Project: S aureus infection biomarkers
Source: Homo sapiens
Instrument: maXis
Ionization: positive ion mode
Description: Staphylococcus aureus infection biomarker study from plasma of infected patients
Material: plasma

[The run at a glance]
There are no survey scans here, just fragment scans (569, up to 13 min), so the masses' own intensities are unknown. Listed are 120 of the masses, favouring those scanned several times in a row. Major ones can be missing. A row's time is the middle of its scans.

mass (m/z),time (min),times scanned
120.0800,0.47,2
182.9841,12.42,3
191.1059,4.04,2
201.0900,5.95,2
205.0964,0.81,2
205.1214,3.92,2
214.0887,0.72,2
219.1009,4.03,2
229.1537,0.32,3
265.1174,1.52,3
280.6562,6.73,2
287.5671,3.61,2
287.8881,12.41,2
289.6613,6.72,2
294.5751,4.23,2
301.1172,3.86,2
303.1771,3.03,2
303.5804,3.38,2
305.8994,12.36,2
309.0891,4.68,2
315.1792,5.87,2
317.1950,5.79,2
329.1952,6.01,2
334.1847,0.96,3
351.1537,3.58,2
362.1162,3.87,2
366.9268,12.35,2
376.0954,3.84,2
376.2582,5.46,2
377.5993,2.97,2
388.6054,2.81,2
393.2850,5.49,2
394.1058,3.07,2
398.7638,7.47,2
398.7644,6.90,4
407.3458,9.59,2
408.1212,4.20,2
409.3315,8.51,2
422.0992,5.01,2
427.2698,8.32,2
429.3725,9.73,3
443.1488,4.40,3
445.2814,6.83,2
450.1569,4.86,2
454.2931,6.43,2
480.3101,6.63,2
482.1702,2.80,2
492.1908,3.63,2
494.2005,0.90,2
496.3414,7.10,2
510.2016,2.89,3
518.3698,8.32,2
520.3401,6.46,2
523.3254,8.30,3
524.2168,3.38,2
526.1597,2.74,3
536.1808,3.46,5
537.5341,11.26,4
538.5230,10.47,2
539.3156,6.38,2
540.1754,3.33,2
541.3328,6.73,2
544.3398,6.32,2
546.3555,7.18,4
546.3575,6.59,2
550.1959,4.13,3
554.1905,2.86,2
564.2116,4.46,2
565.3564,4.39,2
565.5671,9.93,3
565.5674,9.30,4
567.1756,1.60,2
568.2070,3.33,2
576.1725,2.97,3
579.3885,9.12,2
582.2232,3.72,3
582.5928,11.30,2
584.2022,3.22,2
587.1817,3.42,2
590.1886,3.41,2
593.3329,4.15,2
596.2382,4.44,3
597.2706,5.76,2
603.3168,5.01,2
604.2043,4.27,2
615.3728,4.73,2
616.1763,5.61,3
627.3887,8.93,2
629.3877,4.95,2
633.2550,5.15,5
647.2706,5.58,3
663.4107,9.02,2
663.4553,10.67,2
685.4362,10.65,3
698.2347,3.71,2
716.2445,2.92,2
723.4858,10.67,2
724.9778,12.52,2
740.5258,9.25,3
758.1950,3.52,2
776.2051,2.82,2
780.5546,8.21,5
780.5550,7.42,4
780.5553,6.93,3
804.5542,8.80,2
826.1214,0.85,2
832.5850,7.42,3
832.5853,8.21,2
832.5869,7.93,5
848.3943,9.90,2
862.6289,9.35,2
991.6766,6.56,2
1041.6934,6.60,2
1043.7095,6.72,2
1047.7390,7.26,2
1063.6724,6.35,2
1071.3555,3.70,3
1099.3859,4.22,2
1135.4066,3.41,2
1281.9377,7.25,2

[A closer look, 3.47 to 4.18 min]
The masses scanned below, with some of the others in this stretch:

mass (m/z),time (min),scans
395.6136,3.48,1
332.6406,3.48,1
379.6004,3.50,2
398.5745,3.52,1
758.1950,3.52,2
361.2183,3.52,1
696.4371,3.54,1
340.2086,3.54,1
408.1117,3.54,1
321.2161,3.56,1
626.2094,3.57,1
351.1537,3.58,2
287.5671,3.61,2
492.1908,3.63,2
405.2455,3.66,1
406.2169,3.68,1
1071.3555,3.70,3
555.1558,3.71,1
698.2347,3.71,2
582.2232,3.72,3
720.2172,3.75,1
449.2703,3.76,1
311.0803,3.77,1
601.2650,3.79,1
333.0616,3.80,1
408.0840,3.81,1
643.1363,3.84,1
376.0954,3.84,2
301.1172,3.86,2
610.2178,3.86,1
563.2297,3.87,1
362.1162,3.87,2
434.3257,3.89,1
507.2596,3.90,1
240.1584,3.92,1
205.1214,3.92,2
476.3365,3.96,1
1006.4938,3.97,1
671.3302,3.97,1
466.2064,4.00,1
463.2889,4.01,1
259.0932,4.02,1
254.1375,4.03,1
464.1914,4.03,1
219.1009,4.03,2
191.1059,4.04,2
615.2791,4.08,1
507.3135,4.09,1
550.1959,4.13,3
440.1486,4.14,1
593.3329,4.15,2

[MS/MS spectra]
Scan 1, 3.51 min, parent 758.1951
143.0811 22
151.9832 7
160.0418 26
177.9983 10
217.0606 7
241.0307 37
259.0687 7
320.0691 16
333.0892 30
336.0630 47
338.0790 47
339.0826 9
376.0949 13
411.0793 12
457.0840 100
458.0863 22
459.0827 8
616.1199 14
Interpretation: Best ion formula, uncertain: C29H40N7O11S3+.
Fragment ions:
  143.0811: C6H11N2O2+
  160.0418: C6H10NO2S+

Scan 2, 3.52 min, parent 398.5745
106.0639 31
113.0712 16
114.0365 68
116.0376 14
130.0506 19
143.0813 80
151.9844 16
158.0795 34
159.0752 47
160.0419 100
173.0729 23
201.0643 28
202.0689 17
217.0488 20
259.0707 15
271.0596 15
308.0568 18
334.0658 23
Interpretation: By mass alone: 113.0712 C5H9N2O+. Formula: undetermined. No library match.

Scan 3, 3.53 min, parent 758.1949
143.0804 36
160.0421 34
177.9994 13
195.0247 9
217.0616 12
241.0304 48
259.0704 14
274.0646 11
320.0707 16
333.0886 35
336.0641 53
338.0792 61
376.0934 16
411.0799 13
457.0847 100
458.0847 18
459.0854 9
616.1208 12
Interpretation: Best ion formula, uncertain: C29H40N7O11S3+.
Fragment ions:
  143.0804: C6H11N2O2+
  160.0421: C6H10NO2S+

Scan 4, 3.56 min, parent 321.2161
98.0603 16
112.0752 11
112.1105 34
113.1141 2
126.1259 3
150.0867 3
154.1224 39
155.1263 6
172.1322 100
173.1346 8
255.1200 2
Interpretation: Candidate ion formulas, none certain: C18H29N2O3+, score 0.63. Top candidate: [M+H]+ of C18H28N2O3. If C18H29N2O3+: assigned product ions: 172.1322 C9H18NO2+, 154.1224 C9H16NO+, 112.1105 C7H14N+, 112.0752 C6H10NO+, 98.0603 C5H8NO+. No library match.

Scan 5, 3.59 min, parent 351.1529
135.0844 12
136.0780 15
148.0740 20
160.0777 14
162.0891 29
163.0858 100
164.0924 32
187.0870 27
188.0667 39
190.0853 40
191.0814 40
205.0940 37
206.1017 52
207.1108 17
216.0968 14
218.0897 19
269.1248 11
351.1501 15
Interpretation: Neutral losses: C6H10O4 to 205.0940, C8H13NO5 to 148.0740. Formula: undetermined. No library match.

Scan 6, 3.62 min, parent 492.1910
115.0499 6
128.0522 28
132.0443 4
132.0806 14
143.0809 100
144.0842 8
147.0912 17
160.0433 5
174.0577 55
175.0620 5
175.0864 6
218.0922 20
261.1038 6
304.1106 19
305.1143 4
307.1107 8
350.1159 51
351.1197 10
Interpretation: Likely CCN1CCN(C(=O)NC(C(=O)NCC2NC(C(=O)O)C(C)(C)S2)c2ccccc2)C(=O)C1=O (C22H29N5O6S, [M+H]+). Likely class: Carboxylic acids and derivatives.
Fragment ions:
  115.0499: C4H7N2O2+
  128.0522: C6H10NS+
  132.0443: C8H6NO+
  132.0806: C9H10N+
  143.0809: C6H11N2O2+
  147.0912: C9H11N2+
  160.0433: C6H10NO2S+
  174.0577: C7H12NO2S+
  175.0864: C10H11N2O+
  218.0922: C11H12N3O2+
  304.1106: C15H18N3O2S+
Chance of each structure for C22H29N5O6S [M+H]+:
  0.75 CCN1CCN(C(=O)NC(C(=O)NCC2NC(C(=O)O)C(C)(C)S2)c2ccccc2)C(=O)C1=O
  0.25 something else

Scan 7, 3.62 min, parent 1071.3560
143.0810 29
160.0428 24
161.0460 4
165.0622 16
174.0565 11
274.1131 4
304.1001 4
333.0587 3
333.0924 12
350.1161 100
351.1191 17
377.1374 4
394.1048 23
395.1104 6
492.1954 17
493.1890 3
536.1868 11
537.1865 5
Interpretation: Best ion formula, uncertain: C46H59N10O16S2+.
Fragment ions:
  143.0810: C6H11N2O2+
  160.0428: C6H10NO2S+

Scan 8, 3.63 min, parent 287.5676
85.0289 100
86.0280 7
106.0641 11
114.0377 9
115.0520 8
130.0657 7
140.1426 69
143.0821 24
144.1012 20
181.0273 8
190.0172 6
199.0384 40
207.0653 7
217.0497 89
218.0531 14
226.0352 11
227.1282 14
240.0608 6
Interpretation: By mass alone: 85.0289 C4H5O2+. Formula: undetermined. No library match.

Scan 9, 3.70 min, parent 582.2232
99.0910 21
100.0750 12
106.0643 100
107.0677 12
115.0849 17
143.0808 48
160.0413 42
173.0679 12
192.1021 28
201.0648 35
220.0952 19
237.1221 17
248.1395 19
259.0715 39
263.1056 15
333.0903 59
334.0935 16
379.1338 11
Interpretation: C25H36N5O9S+; most likely C25H35N5O9S as [M+H]+. No structure assigned.
Fragment ions:
  99.0910: C5H11N2+
  100.0750: C5H10NO+
  106.0643: C7H8N+
  143.0808: C6H11N2O2+
  160.0413: C6H10NO2S+
  192.1021: C11H14NO2+
  220.0952: C12H14NO3+
  237.1221: C12H17N2O3+
Chance of each structure for C25H35N5O9S [M+H]+:
  0.15 CCOC(=O)C(NC(=O)C(NC(=O)NCCN(CC)C(=O)C(=O)O)c1ccccc1)C1NC(C(=O)O)C(C)(C)S1 (in silico)
  0.85 something else

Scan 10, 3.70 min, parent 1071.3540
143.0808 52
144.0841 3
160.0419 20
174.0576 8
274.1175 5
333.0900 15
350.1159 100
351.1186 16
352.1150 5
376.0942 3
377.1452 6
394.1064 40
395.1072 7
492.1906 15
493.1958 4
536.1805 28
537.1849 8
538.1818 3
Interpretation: Best ion formula, uncertain: C46H59N10O16S2+.
Fragment ions:
  143.0808: C6H11N2O2+
  160.0419: C6H10NO2S+
  174.0576: C7H12NO2S+

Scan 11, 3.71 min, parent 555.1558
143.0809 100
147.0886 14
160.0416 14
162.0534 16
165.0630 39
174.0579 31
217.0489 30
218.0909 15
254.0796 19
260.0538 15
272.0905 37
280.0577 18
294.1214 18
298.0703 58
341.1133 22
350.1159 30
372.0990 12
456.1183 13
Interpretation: Candidate ion formulas, none certain: C23H31N4O8S2+, score 0.29. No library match.

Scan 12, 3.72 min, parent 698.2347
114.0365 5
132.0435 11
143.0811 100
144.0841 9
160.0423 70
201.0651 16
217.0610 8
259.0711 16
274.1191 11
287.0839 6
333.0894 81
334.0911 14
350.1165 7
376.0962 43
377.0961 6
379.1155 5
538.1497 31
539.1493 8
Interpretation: Candidate ion formulas, none certain: C38H40N3O6S2+, score 0.08. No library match.

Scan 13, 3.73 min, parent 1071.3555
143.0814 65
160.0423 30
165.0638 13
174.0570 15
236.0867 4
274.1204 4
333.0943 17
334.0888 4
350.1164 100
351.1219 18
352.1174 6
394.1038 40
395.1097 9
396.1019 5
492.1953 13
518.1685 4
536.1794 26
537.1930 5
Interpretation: Best ion formula, uncertain: C46H59N10O16S2+.
Fragment ions:
  143.0814: C6H11N2O2+
  160.0423: C6H10NO2S+

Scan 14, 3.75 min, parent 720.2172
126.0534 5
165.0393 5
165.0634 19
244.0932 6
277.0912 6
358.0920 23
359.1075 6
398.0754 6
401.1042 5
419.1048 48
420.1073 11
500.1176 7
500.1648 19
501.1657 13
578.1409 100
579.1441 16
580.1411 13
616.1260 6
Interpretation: Candidate ion formulas, none certain: C26H42NO22+, score 0.37; C33H38NO17+, score 0.09. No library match.

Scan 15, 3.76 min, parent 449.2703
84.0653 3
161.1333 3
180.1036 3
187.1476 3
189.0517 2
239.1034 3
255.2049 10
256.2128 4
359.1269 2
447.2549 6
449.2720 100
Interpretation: Best ion formula, uncertain: C29H37O4+. This scan alone may not settle the call.

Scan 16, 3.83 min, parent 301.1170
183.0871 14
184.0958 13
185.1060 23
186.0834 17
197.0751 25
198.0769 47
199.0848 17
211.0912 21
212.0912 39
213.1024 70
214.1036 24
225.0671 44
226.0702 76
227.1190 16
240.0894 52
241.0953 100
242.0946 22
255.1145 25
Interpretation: C16H17N2O4+; most likely C16H16N2O4 as [M+H]+. No structure assigned.
Fragment ions:
  185.1060: C12H13N2+
  198.0769: C9H12NO4+
  199.0848: C12H11N2O+
  212.0912: C10H14NO4+ (C6H3N lost)
  213.1024: C13H13N2O+ (C3H4O3 lost)
  225.0671: C13H9N2O2+ (C3H8O2 lost)
  227.1190: C14H15N2O+ (C2H2O3 lost)
  241.0953: C14H13N2O2+ (C2H4O2 lost)
  255.1145: C15H15N2O2+ (CH2O2 lost)

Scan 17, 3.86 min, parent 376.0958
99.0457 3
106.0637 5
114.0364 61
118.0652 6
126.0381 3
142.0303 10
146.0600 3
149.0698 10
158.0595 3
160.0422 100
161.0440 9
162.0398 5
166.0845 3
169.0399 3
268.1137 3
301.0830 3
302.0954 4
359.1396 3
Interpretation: C17H18N3O5S+; most likely C17H17N3O5S as [M+H]+. No structure assigned.
Fragment ions:
  106.0637: C7H8N+
  114.0364: C5H8NS+
  118.0652: C8H8N+
  142.0303: C6H8NOS+
  149.0698: C8H9N2O+
  160.0422: C6H10NO2S+
  162.0398: C5H8NO5+
Chance of each structure for C17H17N3O5S [M+H]+:
  0.46 CC1(C)SC2C(NC(=O)C(N=C=O)c3ccccc3)C(=O)N2C1C(=O)O
  0.08 CC1(C)SC2C(N3C(=O)NC(c4ccccc4)C3=O)C(=O)N2C1C(=O)O
  0.46 something else

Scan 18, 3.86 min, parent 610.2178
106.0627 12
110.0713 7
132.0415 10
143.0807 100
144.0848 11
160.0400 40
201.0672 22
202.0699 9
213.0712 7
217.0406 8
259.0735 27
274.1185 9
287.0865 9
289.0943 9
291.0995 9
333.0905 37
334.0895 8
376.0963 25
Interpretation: Best ion formula, uncertain: C26H36N5O10S+.
Fragment ions:
  110.0713: C5H8N3+
  143.0807: C6H11N2O2+
  160.0400: C9H6NO2+
Chance of each structure for C26H35N5O10S [M+H]+:
  0.08 CCN1CCN(C(=O)NC(C(=O)NC(C(=O)OCC(O)CO)C2NC(C(=O)O)C(C)(C)S2)c2ccccc2)C(=O)C1=O (in silico)
  0.06 CCN1CCN(C(=O)NC(C(=O)NC(C(=O)O)C2NC(C(=O)OCC(O)CO)C(C)(C)S2)c2ccccc2)C(=O)C1=O (in silico)
  0.86 something else

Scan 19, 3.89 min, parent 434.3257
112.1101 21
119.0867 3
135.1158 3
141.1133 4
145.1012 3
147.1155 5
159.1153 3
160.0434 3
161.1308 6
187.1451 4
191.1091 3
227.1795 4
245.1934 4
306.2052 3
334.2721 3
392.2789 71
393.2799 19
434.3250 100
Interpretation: Neutral losses: C3H6 to 392.2789. By mass alone: 112.1101 C7H14N+. Formula: undetermined. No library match.

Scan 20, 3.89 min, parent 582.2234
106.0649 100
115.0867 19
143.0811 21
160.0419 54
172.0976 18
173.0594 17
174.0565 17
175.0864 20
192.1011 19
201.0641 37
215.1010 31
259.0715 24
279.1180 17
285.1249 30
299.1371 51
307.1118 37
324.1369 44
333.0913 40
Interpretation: Best ion formula, uncertain: C25H36N5O9S+. This scan alone may not settle the call.
Fragment ions:
  106.0649: C7H8N+
  115.0867: C5H11N2O+
  143.0811: C6H11N2O2+
  160.0419: C6H10NO2S+
  172.0976: C8H14NO3+
  173.0594: C11H9O2+
  175.0864: C10H11N2O+
  192.1011: C11H14NO2+
  215.1010: C9H15N2O4+

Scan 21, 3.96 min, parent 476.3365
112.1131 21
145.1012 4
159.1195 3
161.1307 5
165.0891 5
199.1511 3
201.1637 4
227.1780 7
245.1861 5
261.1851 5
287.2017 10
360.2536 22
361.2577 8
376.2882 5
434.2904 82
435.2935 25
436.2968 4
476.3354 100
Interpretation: Neutral losses: C3H6 to 434.2904. By mass alone: 112.1131 C7H14N+. Formula: undetermined. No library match.

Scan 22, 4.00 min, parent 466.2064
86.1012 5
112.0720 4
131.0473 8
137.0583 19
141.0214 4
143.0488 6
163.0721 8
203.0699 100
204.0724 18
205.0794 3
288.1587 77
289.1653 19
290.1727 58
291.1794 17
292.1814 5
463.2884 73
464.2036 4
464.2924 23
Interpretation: C23H32NO9+; most likely C23H31NO9 as [M+H]+. No structure assigned. Likely class: Organooxygen compounds. This scan alone may not settle the call.
Fragment ions:
  131.0473: C9H7O+
  137.0583: C8H9O2+
  143.0488: C10H7O+
  203.0699: C12H11O3+
  288.1587: C17H22NO3+
  289.1653: C14H25O6+
  290.1727: C17H24NO3+
  291.1794: C14H27O6+
Chance of each structure for C23H31NO9 [M+H]+:
  0.17 COc1cc(CCC=CC(=O)N2CCCCC2)ccc1OC1OC(C(=O)O)C(O)C(O)C1O (in silico)
  0.83 something else

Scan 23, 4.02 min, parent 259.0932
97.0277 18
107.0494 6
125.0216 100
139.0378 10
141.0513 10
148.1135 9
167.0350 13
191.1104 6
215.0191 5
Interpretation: Best ion formula, uncertain: C13H16NaO4+. This ion alone may not settle the call.
Fragment ions:
  97.0277: C5H5O2+
  107.0494: C7H7O+
  141.0513: C5H10NaO3+
  167.0350: C8H7O4+ (C5H9Na lost)

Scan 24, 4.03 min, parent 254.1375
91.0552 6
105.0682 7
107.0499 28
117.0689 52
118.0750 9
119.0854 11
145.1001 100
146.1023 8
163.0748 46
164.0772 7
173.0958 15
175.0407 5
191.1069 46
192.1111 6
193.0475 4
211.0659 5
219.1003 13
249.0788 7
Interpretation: Likely Ibuprofen carboxy acid, CC(Cc1ccc(C(C)C(=O)O)cc1)C(=O)O (C13H16O4, [M+NH4]+). Likely class: Phenylpropanoic acids.
Fragment ions:
  91.0552: C7H7+ benzyl/tropylium
  105.0682: C8H9+
  107.0499: C7H7O+
  117.0689: C9H9+
  119.0854: C9H11+
  145.1001: C11H13+
  163.0748: C10H11O2+ (C3H9NO2 lost)
  173.0958: C12H13O+
  191.1069: C12H15O2+ (CH5NO2 lost)
  219.1003: C13H15O3+ (H2O + NH3 lost)
Chance of each structure for C13H16O4 [M+NH4]+:
  0.84 Ibuprofen carboxy acid, CC(Cc1ccc(C(C)C(=O)O)cc1)C(=O)O
  0.04 2-[3-(1-carboxyethyl)-5-methylphenyl]propanoic acid, Cc1cc(C(C)C(=O)O)cc(C(C)C(=O)O)c1
  0.12 something else

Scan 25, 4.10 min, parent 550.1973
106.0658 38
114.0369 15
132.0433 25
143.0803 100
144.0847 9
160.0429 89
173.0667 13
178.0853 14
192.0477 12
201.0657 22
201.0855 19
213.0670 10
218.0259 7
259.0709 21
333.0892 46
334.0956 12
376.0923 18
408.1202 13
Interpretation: Tentatively CCN1CCN(C(=O)NC(C(=O)NC(C(=O)OC)C2NC(C(=O)O)C(C)(C)S2)c2ccccc2)C(=O)C1=O or a related isomer (C24H31N5O8S, [M+H]+). Likely class: Carboxylic acids and derivatives.
Fragment ions:
  106.0658: C7H8N+
  114.0369: C5H8NS+
  132.0433: C8H6NO+
  143.0803: C6H11N2O2+
  160.0429: C6H10NO2S+
  173.0667: C5H9N4O3+
  178.0853: C10H12NO2+
  201.0855: C8H13N2O4+
  218.0259: C11H8NO2S+

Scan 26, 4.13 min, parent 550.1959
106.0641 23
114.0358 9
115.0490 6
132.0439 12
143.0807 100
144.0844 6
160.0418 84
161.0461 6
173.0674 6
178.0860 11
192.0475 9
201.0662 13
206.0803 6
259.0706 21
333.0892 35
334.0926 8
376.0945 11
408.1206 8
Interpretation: Tentatively CCN1CCN(C(=O)NC(C(=O)NC(C(=O)OC)C2NC(C(=O)O)C(C)(C)S2)c2ccccc2)C(=O)C1=O or a related isomer (C24H31N5O8S, [M+H]+). Likely class: Carboxylic acids and derivatives.
Fragment ions:
  106.0641: C7H8N+
  114.0358: C5H8NS+
  115.0490: C4H7N2O2+
  132.0439: C8H6NO+
  143.0807: C6H11N2O2+
  160.0418: C6H10NO2S+
  173.0674: C5H9N4O3+
  178.0860: C10H12NO2+
  206.0803: C11H12NO3+

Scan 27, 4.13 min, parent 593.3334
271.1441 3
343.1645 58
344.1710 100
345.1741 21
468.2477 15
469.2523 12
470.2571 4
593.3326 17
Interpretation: C33H45N4O6+; most likely C33H44N4O6 as [M+H]+. No structure assigned. Likely class: Tetrapyrroles and derivatives.
Chance of each structure for C33H44N4O6 [M+H]+:
  0.16 CCC1=C(C)C(Cc2[nH]c(C=C3N=C(CC4NC(=O)C(C)C4CC)C(C)=C3CCC(=O)O)c(CCC(=O)O)c2C)NC1=O (in silico)
  0.84 something else

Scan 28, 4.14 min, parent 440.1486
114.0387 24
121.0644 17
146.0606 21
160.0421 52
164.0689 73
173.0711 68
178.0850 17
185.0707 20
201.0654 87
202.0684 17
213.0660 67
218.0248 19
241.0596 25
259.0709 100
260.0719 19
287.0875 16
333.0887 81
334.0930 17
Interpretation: Candidate ion formulas, none certain: C19H26N3O7S+, score 0.16. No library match.

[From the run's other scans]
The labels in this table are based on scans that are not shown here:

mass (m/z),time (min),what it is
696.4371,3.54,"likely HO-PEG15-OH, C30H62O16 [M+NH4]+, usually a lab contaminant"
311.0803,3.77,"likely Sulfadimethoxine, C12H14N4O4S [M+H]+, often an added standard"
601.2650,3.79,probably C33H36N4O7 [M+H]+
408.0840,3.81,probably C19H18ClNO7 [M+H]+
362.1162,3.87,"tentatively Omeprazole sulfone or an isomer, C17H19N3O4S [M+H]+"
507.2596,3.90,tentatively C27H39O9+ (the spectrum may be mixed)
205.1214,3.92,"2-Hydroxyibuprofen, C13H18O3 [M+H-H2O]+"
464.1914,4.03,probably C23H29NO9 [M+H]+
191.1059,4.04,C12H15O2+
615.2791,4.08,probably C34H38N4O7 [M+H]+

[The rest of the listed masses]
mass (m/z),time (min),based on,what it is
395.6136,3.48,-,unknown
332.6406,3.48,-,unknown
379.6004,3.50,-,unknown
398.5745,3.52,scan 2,unknown
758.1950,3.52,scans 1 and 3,tentatively C29H40N7O11S3+
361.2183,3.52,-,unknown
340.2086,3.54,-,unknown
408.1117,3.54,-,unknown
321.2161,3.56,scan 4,unknown
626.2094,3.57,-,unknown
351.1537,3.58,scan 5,unknown
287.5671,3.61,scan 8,unknown
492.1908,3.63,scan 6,"likely CCN1CCN(C(=O)NC(C(=O)NCC2NC(C(=O)O)C(C)(C)S2)c2ccccc2)C(=O)C1=O, C22H29N5O6S [M+H]+"
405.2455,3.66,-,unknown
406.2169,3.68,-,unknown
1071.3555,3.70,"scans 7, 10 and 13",tentatively C46H59N10O16S2+
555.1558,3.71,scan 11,unknown
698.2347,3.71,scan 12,unknown
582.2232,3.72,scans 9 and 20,probably C25H35N5O9S [M+H]+
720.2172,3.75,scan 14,unknown
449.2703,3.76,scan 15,tentatively C29H37O4+
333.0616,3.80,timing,"probably [M+Na]+ of the molecule that gives 311.0803 (likely Sulfadimethoxine), often an added standard"
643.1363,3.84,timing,"probably [2M+Na]+ of the molecule that gives 311.0803 (likely Sulfadimethoxine), often an added standard"
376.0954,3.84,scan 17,probably C17H17N3O5S [M+H]+
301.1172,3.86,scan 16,probably C16H16N2O4 [M+H]+
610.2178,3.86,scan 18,tentatively C26H36N5O10S+
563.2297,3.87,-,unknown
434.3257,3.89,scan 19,unknown
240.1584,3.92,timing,probably [M+NH4]+ of the molecule that gives 205.1214 (2-Hydroxyibuprofen)
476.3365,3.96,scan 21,unknown
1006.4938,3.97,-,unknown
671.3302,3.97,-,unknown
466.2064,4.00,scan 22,probably C23H31NO9 [M+H]+
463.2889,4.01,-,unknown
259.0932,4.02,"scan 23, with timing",probably [M+Na]+ of the molecule that gives 254.1375 (likely Ibuprofen carboxy acid)
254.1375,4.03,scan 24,"likely Ibuprofen carboxy acid, C13H16O4 [M+NH4]+"
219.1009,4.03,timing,probably [M+H-H2O]+ of the molecule that gives 254.1375 (likely Ibuprofen carboxy acid)
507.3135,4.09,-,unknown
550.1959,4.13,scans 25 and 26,"tentatively CCN1CCN(C(=O)NC(C(=O)NC(C(=O)OC)C2NC(C(=O)O)C(C)(C)S2)c2ccccc2)C(=O)C1=O or an isomer, C24H31N5O8S [M+H]+"
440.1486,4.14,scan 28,unknown
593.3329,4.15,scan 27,probably C33H44N4O6 [M+H]+

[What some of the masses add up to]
- At 3.77 min, 3 masses probably come from one molecule, likely Sulfadimethoxine (C12H14N4O4S), often an added standard: 311.0803 [M+H]+, 333.0616 [M+Na]+ and 643.1363 [2M+Na]+.
- At 3.92 min, 2 masses probably come from one molecule, 2-Hydroxyibuprofen (C13H18O3): 205.1214 [M+H-H2O]+ and 240.1584 [M+NH4]+.
- At 4.03 min, 3 masses probably come from one molecule, likely Ibuprofen carboxy acid (C13H16O4): 254.1375 [M+NH4]+, 259.0932 [M+Na]+ and 219.1009 [M+H-H2O]+.